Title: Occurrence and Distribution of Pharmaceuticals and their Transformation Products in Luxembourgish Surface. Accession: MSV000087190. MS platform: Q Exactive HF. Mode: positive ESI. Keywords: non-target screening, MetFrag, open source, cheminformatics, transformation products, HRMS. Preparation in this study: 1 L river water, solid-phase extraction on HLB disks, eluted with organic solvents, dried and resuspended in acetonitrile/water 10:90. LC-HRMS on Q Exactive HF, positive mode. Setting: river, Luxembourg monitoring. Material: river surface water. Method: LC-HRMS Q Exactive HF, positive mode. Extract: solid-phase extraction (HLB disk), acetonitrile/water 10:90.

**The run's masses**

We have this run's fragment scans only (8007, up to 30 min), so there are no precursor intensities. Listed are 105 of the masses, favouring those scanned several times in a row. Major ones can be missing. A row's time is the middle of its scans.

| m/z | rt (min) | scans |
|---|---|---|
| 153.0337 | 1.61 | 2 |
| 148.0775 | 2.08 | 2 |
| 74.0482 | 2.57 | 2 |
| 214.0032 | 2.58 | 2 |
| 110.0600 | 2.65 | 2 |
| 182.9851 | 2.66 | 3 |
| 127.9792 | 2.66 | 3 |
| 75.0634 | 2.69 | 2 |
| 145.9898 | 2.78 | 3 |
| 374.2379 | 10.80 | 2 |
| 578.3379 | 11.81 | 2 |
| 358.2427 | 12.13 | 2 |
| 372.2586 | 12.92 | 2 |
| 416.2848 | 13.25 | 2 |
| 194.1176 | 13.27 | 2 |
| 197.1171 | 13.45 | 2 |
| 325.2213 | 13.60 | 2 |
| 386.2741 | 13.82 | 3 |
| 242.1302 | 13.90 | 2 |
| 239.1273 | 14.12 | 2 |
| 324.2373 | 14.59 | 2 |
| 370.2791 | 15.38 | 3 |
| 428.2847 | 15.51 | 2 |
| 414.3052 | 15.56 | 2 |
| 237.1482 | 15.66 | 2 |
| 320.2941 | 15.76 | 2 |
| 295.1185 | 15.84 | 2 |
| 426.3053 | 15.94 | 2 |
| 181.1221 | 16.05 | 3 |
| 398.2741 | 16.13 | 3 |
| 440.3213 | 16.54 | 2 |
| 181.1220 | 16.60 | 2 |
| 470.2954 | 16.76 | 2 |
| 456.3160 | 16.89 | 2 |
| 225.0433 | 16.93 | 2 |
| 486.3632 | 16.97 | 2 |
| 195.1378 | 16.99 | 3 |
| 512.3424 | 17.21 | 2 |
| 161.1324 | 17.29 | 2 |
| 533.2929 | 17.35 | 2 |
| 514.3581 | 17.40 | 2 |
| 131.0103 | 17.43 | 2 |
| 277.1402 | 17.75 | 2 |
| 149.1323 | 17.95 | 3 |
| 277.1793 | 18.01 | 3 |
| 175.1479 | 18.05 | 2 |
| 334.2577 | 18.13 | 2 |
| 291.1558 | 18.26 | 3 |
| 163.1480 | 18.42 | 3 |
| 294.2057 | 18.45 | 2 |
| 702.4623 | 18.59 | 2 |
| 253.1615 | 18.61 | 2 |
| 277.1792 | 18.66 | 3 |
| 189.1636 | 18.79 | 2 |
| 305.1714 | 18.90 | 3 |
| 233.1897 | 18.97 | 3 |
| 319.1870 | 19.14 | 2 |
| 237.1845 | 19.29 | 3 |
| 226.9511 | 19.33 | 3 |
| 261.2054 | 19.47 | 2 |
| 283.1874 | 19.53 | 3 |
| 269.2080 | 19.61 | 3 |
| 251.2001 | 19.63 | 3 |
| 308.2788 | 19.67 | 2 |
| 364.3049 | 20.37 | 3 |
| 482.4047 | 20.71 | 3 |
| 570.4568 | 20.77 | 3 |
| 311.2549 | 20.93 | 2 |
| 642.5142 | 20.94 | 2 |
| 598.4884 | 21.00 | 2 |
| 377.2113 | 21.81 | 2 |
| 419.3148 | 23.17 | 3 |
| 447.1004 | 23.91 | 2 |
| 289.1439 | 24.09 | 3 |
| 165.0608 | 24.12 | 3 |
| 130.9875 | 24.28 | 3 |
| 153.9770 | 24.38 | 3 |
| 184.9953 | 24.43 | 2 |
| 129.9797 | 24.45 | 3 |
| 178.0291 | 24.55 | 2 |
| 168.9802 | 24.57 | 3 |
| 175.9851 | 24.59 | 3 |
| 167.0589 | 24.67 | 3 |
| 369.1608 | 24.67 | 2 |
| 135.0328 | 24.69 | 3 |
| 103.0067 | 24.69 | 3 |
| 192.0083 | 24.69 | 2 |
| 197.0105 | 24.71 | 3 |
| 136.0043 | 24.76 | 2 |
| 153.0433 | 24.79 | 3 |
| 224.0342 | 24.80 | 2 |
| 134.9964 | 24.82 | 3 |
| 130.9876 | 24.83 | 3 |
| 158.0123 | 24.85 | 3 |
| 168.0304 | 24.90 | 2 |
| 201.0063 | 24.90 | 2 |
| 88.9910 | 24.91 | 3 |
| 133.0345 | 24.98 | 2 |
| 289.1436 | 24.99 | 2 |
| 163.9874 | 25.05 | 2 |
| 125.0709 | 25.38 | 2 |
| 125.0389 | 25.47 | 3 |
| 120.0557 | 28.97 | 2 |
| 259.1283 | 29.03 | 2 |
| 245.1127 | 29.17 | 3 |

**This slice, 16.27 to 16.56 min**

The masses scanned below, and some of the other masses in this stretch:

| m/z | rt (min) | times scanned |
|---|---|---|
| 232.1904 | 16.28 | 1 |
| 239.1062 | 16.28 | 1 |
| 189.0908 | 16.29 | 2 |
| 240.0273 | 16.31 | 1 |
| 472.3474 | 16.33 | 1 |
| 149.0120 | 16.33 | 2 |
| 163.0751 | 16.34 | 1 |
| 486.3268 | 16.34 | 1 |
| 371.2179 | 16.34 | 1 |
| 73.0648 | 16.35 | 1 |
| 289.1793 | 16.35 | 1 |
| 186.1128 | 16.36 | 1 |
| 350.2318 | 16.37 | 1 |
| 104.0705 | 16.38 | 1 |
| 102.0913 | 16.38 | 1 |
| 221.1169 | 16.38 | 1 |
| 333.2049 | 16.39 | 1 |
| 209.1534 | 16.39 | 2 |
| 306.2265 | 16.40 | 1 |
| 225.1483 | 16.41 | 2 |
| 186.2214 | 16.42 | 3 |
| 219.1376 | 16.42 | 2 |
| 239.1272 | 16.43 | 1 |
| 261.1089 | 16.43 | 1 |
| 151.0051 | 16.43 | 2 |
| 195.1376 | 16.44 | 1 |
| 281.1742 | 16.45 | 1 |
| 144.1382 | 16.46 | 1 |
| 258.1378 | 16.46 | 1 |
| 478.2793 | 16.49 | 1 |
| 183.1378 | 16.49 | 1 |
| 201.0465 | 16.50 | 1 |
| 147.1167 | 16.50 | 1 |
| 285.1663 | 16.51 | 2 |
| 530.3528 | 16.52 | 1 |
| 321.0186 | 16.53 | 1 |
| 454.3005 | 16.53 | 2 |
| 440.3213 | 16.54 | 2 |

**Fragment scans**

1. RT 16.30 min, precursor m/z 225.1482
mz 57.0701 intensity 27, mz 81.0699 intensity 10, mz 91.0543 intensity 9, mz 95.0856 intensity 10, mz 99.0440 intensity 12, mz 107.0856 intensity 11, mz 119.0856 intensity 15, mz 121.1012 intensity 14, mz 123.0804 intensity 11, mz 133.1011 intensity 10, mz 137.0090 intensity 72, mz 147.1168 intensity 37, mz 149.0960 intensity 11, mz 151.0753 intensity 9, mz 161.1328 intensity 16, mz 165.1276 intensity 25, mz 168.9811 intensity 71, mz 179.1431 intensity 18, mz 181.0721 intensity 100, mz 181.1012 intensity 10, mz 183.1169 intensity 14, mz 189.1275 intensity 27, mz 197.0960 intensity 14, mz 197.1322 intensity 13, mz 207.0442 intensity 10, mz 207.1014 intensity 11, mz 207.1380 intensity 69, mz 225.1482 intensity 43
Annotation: Tentative composition C13H21O3+.
Assigned peaks:
- 57.0701 C4H9+ (loss of C9H12O3)
- 81.0699 C6H9+ (loss of C7H12O3)
- 91.0543 C7H7+ (loss of C6H14O3)
- 95.0856 C7H11+ (loss of C6H10O3)
- 99.0440 C5H7O2+ (loss of C8H14O)
- 107.0856 C8H11+ (loss of C5H10O3)
- 119.0856 C9H11+ (loss of C4H10O3)
- 121.1012 C9H13+ (loss of C4H8O3)
- 123.0804 C8H11O+ (loss of C5H10O2)
- 133.1011 C10H13+ (loss of C3H8O3)
- 147.1168 C11H15+ (loss of C2H6O3)
- 149.0960 C10H13O+ (loss of C3H8O2)
- 151.0753 C9H11O2+ (loss of C4H10O)
- 161.1328 C12H17+ (loss of CH2O2 + H2O)
- 165.1276 C11H17O+ (loss of C2H4O2)
- 179.1431 C12H19O+ (loss of CH2O2)
- 189.1275 C13H17O+ (loss of 2 H2O)
- 207.1380 C13H19O2+ (loss of H2O)
- 225.1482 precursor

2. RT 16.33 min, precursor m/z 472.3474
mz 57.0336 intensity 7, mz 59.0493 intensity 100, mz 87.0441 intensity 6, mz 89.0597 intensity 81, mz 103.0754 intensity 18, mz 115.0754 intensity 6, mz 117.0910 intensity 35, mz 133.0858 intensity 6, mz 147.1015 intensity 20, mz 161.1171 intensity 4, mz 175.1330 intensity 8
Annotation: Likely formula C22H46O9 ([M+NH4]+, ion C22H50NO9+).
Assigned peaks:
- 57.0336 C3H5O+
- 59.0493 C3H7O+
- 87.0441 C4H7O2+
- 89.0597 C4H9O2+
- 103.0754 C5H11O2+
- 115.0754 C6H11O2+
- 117.0910 C6H13O2+
- 133.0858 C6H13O3+
- 147.1015 C7H15O3+
- 161.1171 C8H17O3+
- 175.1330 C9H19O3+

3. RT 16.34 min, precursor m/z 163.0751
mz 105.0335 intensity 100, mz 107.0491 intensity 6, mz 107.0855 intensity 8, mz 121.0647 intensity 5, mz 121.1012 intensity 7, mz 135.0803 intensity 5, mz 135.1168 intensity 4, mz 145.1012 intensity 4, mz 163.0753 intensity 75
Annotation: Composition C10H11O2+; not identified further.
Assigned peaks:
- 105.0335 C7H5O+ (loss of C3H6O)
- 107.0491 C7H7O+ (loss of C3H4O)
- 107.0855 C8H11+ (loss of C2O2)
- 121.0647 C8H9O+ (loss of C2H2O)
- 135.0803 C9H11O+ (loss of CO)
- 163.0753 precursor

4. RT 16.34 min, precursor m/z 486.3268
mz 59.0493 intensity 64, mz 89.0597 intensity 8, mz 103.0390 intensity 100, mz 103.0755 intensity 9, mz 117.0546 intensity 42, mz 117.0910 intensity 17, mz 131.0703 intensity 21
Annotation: Likely formula C22H44O10 ([M+NH4]+, ion C22H48NO10+). Likely class: Carboxylic acids and derivatives.
Structure candidates for C22H44O10 [M+NH4]+, most likely first:
- COCCOCCOCCOCCOCCOCCOCCOCCC(=O)OC(C)(C)C 0.22
- CCOCCOCCOCCOCCOCCOCCOCCOCC(=O)OC(C)(C)C 0.07
- COCCOCCCOCCOCCOCCOCCOCCOCC(=O)OC(C)(C)C (in silico) 0.03
- none of these 0.68
Assigned peaks:
- 59.0493 C3H7O+
- 89.0597 C4H9O2+
- 103.0390 C4H7O3+
- 103.0755 C5H11O2+
- 117.0546 C5H9O3+
- 117.0910 C6H13O2+
- 131.0703 C6H11O3+

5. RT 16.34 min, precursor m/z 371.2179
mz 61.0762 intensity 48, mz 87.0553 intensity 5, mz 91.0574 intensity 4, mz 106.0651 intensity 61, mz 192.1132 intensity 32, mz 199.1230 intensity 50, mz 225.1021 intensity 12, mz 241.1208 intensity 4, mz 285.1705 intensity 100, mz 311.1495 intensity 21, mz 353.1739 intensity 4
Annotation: [M+H]+ of C19H26N6O2; best candidate, uncertain: CN(C)NC(=O)Nc1ccc(Cc2ccc(NC(=O)NN(C)C)cc2)cc1. Likely class: Benzene and substituted derivatives.
Structure candidates for C19H26N6O2 [M+H]+, most likely first:
- CN(C)NC(=O)Nc1ccc(Cc2ccc(NC(=O)NN(C)C)cc2)cc1 0.54
- CN(C)NC(=O)Nc1ccccc1Cc1ccccc1NC(=O)NN(C)C 0.05
- none of these 0.41
Assigned peaks:
- 61.0762 C2H9N2+
- 87.0553 C3H7N2O+
- 106.0651 C7H8N+
- 192.1132 C10H14N3O+ (loss of C9H13N3O)
- 199.1230 C13H15N2+ (loss of C6H12N4O2)
- 225.1021 C14H13N2O+ (loss of C5H14N4O)
- 285.1705 C16H21N4O+ (loss of C3H6N2O)
- 311.1495 C17H19N4O2+ (loss of C2H8N2)

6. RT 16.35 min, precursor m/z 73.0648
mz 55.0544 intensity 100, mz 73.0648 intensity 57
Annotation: Likely formula C4H8O ([M+H]+, ion C4H9O+). Likely class: Organooxygen compounds.
Structure candidates for C4H8O [M+H]+, most likely first:
- Butanone, CCC(C)=O 0.47
- 2-methylpropanal, CC(C)C=O 0.11
- none of these 0.42
Assigned peaks:
- 55.0544 C4H7+ (loss of H2O)
- 73.0648 precursor

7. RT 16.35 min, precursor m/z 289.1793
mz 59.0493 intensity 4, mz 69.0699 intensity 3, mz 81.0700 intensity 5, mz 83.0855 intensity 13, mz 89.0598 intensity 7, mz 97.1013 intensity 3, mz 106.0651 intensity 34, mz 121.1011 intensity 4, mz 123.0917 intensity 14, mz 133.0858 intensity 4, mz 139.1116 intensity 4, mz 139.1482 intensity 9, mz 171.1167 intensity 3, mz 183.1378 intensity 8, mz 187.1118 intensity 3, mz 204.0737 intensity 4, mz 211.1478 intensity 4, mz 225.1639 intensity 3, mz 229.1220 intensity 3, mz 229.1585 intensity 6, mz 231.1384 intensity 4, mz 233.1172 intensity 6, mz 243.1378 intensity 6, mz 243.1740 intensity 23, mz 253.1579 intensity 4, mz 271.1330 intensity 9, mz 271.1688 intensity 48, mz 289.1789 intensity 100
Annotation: Likely formula C18H24O3 ([M+H]+, ion C18H25O3+).
Assigned peaks:
- 59.0493 C3H7O+
- 69.0699 C5H9+
- 81.0700 C6H9+
- 83.0855 C6H11+
- 97.1013 C7H13+ (loss of C11H12O3)
- 121.1011 C9H13+ (loss of C9H12O3)
- 139.1116 C9H15O+ (loss of C9H10O2)
- 139.1482 C10H19+ (loss of C8H6O3)
- 171.1167 C13H15+ (loss of C5H10O3)
- 183.1378 C11H19O2+ (loss of C7H6O)
- 187.1118 C13H15O+ (loss of C5H10O2)
- 211.1478 C16H19+ (loss of C2H6O3)
- 225.1639 C17H21+ (loss of CH2O2 + H2O)
- 229.1220 C15H17O2+ (loss of C3H8O)
- 229.1585 C16H21O+ (loss of C2H4O2)
- 231.1384 C15H19O2+ (loss of C3H6O)
- 233.1172 C14H17O3+ (loss of C4H8)
- 243.1378 C16H19O2+ (loss of C2H6O)
- 243.1740 C17H23O+ (loss of CH2O2)
- 253.1579 C18H21O+ (loss of 2 H2O)
- 271.1688 C18H23O2+ (loss of H2O)
- 289.1789 precursor

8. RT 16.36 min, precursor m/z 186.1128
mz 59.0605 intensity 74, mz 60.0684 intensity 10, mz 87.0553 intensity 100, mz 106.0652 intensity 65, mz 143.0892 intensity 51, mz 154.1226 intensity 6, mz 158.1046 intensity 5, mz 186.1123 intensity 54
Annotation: Tentative composition C9H16NO3+. This ion alone may not settle the call. Much of the strong signal is not assigned to this ion.

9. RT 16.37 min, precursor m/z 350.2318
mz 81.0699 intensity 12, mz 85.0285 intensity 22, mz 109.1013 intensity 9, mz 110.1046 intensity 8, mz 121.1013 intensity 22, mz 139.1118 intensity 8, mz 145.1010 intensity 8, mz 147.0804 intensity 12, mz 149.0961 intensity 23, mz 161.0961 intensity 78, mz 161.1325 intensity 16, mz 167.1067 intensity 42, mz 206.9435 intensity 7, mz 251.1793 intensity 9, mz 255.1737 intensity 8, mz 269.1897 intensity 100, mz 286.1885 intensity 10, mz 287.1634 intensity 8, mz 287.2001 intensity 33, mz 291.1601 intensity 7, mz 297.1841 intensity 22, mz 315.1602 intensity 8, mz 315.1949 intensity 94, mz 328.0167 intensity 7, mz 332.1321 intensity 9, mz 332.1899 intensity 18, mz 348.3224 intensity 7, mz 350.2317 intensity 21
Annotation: Likely formula C20H28O4 ([M+NH4]+, ion C20H32NO4+).
Structure candidates for C20H28O4 [M+NH4]+, most likely first:
- CC(C)(O)c1ccc2c(c1)C(O)CC1C(C)(C(=O)O)CCCC21C 0.22
- Marrubiin, CC1CC2OC(=O)C3(C)CCCC(C)(C23)C1(O)CCc1ccoc1 0.19
- CC1CCC23OC(=O)C2(C)CCCC3(C)C1(O)CCc1ccoc1 0.03
- none of these 0.56
Assigned peaks:
- 81.0699 C6H9+
- 85.0285 C4H5O2+
- 109.1013 C8H13+
- 121.1013 C9H13+
- 139.1118 C9H15O+
- 145.1010 C11H13+
- 147.0804 C10H11O+
- 149.0961 C10H13O+
- 161.0961 C11H13O+ (loss of C9H19NO3)
- 161.1325 C12H17+ (loss of C8H15NO4)
- 167.1067 C10H15O2+ (loss of C10H17NO2)
- 251.1793 C19H23+
- 255.1737 C18H23O+
- 269.1897 C19H25O+
- 287.1634 C18H23O3+
- 287.2001 C19H27O2+ (loss of CH5NO2)
- 291.1601 C17H23O4+ (loss of C3H9N)
- 297.1841 C20H25O2+ (loss of 2 H2O + NH3)
- 315.1949 C20H27O3+ (loss of H2O + NH3)
- 350.2317 precursor

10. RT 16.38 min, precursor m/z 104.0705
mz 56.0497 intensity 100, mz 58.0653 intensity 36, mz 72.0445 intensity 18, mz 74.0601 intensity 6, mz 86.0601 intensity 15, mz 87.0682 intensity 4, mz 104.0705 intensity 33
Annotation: Likely formula C4H9NO2 ([M+H]+, ion C4H10NO2+).
Assigned peaks:
- 56.0497 C3H6N+ (loss of CH4O2)
- 58.0653 C3H8N+ (loss of CH2O2)
- 72.0445 C3H6NO+ (loss of CH4O)
- 74.0601 C3H8NO+ (loss of CH2O)
- 86.0601 C4H8NO+ (loss of H2O)
- 104.0705 precursor

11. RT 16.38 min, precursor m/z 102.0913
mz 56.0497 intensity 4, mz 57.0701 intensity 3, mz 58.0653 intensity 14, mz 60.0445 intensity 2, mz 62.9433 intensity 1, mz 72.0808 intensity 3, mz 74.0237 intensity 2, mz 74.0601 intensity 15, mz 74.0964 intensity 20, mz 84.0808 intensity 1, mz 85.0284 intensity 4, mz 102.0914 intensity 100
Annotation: Composition C5H12NO+; not identified further.
Assigned peaks:
- 56.0497 C3H6N+ (loss of C2H6O)
- 57.0701 C4H9+ (loss of CH3NO)
- 58.0653 C3H8N+ (loss of C2H4O)
- 60.0445 C2H6NO+ (loss of C3H6)
- 72.0808 C4H10N+ (loss of CH2O)
- 74.0601 C3H8NO+ (loss of C2H4)
- 74.0964 C4H12N+ (loss of CO)
- 84.0808 C5H10N+ (loss of H2O)
- 102.0914 precursor

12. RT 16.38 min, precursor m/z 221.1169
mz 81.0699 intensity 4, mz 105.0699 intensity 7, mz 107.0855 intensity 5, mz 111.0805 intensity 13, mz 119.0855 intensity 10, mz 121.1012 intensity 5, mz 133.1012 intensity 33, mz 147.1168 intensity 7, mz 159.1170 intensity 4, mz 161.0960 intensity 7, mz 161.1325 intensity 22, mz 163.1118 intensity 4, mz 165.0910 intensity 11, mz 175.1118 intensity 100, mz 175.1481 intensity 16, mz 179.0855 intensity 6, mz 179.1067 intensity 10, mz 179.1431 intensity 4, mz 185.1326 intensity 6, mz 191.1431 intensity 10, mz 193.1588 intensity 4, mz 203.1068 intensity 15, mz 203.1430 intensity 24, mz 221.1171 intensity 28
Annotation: Likely formula C13H16O3 ([M+H]+, ion C13H17O3+).
Assigned peaks:
- 81.0699 C6H9+ (loss of C7H8O3)
- 105.0699 C8H9+ (loss of C5H8O3)
- 107.0855 C8H11+ (loss of C5H6O3)
- 111.0805 C7H11O+ (loss of C6H6O2)
- 119.0855 C9H11+ (loss of C4H6O3)
- 121.1012 C9H13+ (loss of C4H4O3)
- 133.1012 C10H13+ (loss of C3H4O3)
- 147.1168 C11H15+ (loss of C2H2O3)
- 159.1170 C12H15+ (loss of CH2O3)
- 161.0960 C11H13O+ (loss of C2H4O2)
- 163.1118 C11H15O+ (loss of C2H2O2)
- 165.0910 C10H13O2+ (loss of C3H4O)
- 175.1118 C12H15O+ (loss of CH2O2)
- 179.1067 C11H15O2+ (loss of C2H2O)
- 203.1068 C13H15O2+ (loss of H2O)
- 221.1171 precursor

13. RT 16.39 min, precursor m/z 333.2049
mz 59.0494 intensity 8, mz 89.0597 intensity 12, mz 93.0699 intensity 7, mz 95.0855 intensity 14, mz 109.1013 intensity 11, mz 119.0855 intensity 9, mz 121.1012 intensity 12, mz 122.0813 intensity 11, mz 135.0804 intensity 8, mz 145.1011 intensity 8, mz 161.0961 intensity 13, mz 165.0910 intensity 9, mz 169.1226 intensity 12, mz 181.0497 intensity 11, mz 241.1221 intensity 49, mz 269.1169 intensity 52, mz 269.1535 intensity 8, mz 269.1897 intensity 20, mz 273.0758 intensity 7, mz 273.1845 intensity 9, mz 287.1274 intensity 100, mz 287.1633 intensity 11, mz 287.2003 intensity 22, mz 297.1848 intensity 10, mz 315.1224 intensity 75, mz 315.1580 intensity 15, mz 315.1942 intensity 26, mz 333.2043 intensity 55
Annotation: Likely formula C20H28O4 ([M+H]+, ion C20H29O4+).

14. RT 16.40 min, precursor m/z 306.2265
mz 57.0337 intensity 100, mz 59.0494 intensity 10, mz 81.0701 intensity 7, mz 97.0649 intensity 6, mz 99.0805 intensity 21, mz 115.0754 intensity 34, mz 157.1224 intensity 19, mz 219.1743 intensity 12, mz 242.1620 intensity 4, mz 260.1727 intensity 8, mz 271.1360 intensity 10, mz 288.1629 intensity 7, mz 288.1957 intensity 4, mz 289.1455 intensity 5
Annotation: Likely formula C15H28O5 ([M+NH4]+, ion C15H32NO5+).
Assigned peaks:
- 57.0337 C3H5O+
- 59.0494 C3H7O+
- 81.0701 C6H9+
- 97.0649 C6H9O+
- 99.0805 C6H11O+
- 115.0754 C6H11O2+ (loss of C9H21NO3)
- 157.1224 C9H17O2+ (loss of C6H15NO3)

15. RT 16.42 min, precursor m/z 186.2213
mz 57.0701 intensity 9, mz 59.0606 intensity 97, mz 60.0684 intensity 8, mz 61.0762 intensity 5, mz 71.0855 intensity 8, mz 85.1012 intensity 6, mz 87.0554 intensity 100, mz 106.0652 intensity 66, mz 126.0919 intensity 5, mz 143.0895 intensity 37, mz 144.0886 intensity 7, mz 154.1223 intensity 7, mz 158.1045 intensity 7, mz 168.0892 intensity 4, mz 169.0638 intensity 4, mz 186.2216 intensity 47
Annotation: Tentative composition C12H28N+. Much of the strong signal is not assigned to this ion.

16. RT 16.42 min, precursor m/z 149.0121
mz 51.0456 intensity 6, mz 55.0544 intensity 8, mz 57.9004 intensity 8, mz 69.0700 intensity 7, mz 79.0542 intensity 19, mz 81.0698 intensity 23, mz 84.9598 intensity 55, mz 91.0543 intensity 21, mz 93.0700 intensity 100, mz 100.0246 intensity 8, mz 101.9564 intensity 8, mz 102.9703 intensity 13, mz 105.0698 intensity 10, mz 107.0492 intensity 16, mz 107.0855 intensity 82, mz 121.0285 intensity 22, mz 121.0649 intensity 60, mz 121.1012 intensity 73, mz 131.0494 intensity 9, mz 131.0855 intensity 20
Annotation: Precursor loses C2H6O to 102.9703.

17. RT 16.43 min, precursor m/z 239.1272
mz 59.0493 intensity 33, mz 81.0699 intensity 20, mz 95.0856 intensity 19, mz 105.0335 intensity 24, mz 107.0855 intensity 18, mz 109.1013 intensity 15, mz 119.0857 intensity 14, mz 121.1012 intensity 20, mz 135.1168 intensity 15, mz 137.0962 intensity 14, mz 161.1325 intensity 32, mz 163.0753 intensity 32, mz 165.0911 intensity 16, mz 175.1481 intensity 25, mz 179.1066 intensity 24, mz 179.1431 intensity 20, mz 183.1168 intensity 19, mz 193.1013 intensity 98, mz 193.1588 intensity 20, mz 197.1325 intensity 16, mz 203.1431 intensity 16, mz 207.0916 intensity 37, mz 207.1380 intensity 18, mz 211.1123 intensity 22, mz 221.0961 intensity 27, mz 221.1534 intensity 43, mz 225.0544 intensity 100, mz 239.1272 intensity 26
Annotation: Composition C13H19O4+; not identified further. A better scan would help confirm this.

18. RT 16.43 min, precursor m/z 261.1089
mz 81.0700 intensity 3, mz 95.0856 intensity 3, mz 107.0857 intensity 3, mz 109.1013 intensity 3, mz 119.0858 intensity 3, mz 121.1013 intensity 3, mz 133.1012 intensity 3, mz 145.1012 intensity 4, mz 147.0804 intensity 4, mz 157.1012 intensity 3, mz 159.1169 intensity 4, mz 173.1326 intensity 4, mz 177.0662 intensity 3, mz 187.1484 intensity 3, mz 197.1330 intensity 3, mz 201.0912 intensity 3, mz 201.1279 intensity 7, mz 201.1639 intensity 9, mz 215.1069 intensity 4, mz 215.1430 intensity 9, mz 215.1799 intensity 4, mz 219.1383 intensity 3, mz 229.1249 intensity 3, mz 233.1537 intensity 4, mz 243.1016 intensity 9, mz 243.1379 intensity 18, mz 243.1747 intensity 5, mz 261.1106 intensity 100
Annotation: Tentative composition C13H18NaO4+. A better scan would help confirm this.

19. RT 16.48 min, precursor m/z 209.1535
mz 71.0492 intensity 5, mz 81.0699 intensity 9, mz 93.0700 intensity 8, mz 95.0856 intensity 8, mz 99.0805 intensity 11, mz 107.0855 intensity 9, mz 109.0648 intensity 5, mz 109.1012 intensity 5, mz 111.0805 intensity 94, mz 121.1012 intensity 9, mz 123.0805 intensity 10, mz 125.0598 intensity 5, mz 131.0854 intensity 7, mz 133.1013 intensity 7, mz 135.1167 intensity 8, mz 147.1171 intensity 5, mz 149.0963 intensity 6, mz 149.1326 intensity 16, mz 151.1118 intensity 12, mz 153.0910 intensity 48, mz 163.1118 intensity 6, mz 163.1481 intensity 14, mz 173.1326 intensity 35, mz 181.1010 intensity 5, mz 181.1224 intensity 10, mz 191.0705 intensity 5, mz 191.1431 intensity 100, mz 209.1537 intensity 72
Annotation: Composition C13H21O2+; not identified further.
Assigned peaks:
- 71.0492 C4H7O+ (loss of C9H14O)
- 81.0699 C6H9+ (loss of C7H12O2)
- 93.0700 C7H9+ (loss of C6H12O2)
- 95.0856 C7H11+ (loss of C6H10O2)
- 99.0805 C6H11O+ (loss of C7H10O)
- 107.0855 C8H11+ (loss of C5H10O2)
- 109.0648 C7H9O+ (loss of C6H12O)
- 109.1012 C8H13+ (loss of C5H8O2)
- 111.0805 C7H11O+ (loss of C6H10O)
- 121.1012 C9H13+ (loss of C4H8O2)
- 123.0805 C8H11O+ (loss of C5H10O)
- 125.0598 C7H9O2+ (loss of C6H12)
- 131.0854 C10H11+
- 133.1013 C10H13+ (loss of C3H8O2)
- 135.1167 C10H15+ (loss of C3H6O2)
- 147.1171 C11H15+ (loss of C2H6O2)
- 149.0963 C10H13O+ (loss of C3H8O)
- 149.1326 C11H17+ (loss of C2H4O2)
- 151.1118 C10H15O+ (loss of C3H6O)
- 153.0910 C9H13O2+ (loss of C4H8)
- 163.1118 C11H15O+ (loss of C2H6O)
- 163.1481 C12H19+ (loss of CH2O2)
- 173.1326 C13H17+ (loss of 2 H2O)
- 181.1224 C11H17O2+ (loss of C2H4)
- 191.1431 C13H19O+ (loss of H2O)
- 209.1537 precursor

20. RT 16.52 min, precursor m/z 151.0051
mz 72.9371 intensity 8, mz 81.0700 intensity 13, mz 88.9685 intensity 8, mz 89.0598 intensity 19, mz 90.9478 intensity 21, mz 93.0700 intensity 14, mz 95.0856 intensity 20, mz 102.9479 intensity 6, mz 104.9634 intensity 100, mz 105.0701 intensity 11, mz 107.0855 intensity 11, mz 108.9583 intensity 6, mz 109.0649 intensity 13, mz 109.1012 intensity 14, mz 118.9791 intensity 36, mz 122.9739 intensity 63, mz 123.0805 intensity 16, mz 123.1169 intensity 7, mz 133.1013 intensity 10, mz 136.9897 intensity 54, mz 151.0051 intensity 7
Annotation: Likely inorganic or metal-containing ion.

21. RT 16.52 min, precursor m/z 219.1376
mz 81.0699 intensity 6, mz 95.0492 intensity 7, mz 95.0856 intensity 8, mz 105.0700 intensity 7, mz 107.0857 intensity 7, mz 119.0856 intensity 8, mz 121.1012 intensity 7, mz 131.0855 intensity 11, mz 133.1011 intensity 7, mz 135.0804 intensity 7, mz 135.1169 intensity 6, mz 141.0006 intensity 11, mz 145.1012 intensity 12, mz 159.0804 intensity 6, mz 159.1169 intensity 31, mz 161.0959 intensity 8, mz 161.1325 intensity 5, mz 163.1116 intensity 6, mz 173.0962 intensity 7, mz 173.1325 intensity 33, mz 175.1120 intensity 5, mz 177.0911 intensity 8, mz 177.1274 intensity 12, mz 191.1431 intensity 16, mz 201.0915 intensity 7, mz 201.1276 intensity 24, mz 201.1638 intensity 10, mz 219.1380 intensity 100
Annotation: Composition C14H19O2+; not identified further.
Assigned peaks:
- 81.0699 C6H9+ (loss of C8H10O2)
- 95.0492 C6H7O+ (loss of C8H12O)
- 95.0856 C7H11+ (loss of C7H8O2)
- 105.0700 C8H9+ (loss of C6H10O2)
- 107.0857 C8H11+ (loss of C6H8O2)
- 119.0856 C9H11+ (loss of C5H8O2)
- 121.1012 C9H13+ (loss of C5H6O2)
- 131.0855 C10H11+ (loss of C4H8O2)
- 133.1011 C10H13+ (loss of C4H6O2)
- 135.0804 C9H11O+ (loss of C5H8O)
- 135.1169 C10H15+ (loss of C4H4O2)
- 145.1012 C11H13+ (loss of C3H6O2)
- 159.0804 C11H11O+ (loss of C3H8O)
- 159.1169 C12H15+ (loss of C2H4O2)
- 161.0959 C11H13O+ (loss of C3H6O)
- 161.1325 C12H17+ (loss of C2H2O2)
- 163.1116 C11H15O+ (loss of C3H4O)
- 173.0962 C12H13O+ (loss of C2H6O)
- 173.1325 C13H17+ (loss of CH2O2)
- 175.1120 C12H15O+ (loss of C2H4O)
- 177.0911 C11H13O2+ (loss of C3H6)
- 177.1274 C12H17O+ (loss of C2H2O)
- 191.1431 C13H19O+ (loss of CO)
- 201.1276 C14H17O+ (loss of H2O)
- 219.1380 precursor

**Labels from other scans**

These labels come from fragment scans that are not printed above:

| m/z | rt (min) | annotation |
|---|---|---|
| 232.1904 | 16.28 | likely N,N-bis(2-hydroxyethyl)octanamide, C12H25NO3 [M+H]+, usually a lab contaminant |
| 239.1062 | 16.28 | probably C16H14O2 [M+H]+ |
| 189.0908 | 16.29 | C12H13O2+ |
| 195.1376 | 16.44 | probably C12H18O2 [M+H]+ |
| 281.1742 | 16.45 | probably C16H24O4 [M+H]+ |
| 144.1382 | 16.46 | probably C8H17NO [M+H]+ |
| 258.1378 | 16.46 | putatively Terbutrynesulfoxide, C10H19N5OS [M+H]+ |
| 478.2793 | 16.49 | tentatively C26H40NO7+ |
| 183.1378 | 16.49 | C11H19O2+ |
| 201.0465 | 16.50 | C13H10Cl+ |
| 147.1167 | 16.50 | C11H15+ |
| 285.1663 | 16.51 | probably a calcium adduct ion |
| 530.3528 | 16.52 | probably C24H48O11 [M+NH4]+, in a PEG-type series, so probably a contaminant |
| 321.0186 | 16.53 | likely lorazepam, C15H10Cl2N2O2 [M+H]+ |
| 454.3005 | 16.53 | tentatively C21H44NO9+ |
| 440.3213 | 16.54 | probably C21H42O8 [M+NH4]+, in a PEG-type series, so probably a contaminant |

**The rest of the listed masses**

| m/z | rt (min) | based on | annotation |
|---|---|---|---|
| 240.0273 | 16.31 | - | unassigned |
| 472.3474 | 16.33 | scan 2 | probably C22H46O9 [M+NH4]+ |
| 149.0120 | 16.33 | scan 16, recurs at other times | unassigned (perhaps background, or a peak's tail) |
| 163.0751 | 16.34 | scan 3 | C10H11O2+ |
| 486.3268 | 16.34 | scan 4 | probably C22H44O10 [M+NH4]+, in a PEG-type series, so probably a contaminant |
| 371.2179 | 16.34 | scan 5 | tentatively CN(C)NC(=O)Nc1ccc(Cc2ccc(NC(=O)NN(C)C)cc2)cc1, C19H26N6O2 [M+H]+ |
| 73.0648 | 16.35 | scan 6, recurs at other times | probably C4H8O [M+H]+ (perhaps background, or a peak's tail) |
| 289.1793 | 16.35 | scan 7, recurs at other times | probably C18H24O3 [M+H]+ (perhaps background, or a peak's tail) |
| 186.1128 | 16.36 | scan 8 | tentatively C9H16NO3+ (the spectrum may be mixed) |
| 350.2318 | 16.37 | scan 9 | probably C20H28O4 [M+NH4]+ |
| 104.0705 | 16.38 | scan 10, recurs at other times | probably C4H9NO2 [M+H]+ (perhaps background, or a peak's tail) |
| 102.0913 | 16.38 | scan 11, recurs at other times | C5H12NO+ (perhaps background, or a peak's tail) |
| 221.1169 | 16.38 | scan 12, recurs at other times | probably C13H16O3 [M+H]+ (perhaps background, or a peak's tail) |
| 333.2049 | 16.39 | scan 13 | probably C20H28O4 [M+H]+ |
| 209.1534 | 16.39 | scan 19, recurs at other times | C13H21O2+ (perhaps background, or a peak's tail) |
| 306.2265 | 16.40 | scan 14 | probably C15H28O5 [M+NH4]+ |
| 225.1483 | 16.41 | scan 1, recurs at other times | tentatively C13H21O3+ (perhaps background, or a peak's tail) |
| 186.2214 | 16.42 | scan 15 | tentatively C12H28N+ (the spectrum may be mixed) |
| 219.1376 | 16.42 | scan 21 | C14H19O2+ |
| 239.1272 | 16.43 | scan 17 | probably C13H19O4+ |
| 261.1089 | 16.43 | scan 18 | tentatively C13H18NaO4+ |
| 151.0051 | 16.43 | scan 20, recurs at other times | probably an inorganic or metal-containing ion (perhaps background, or a peak's tail) |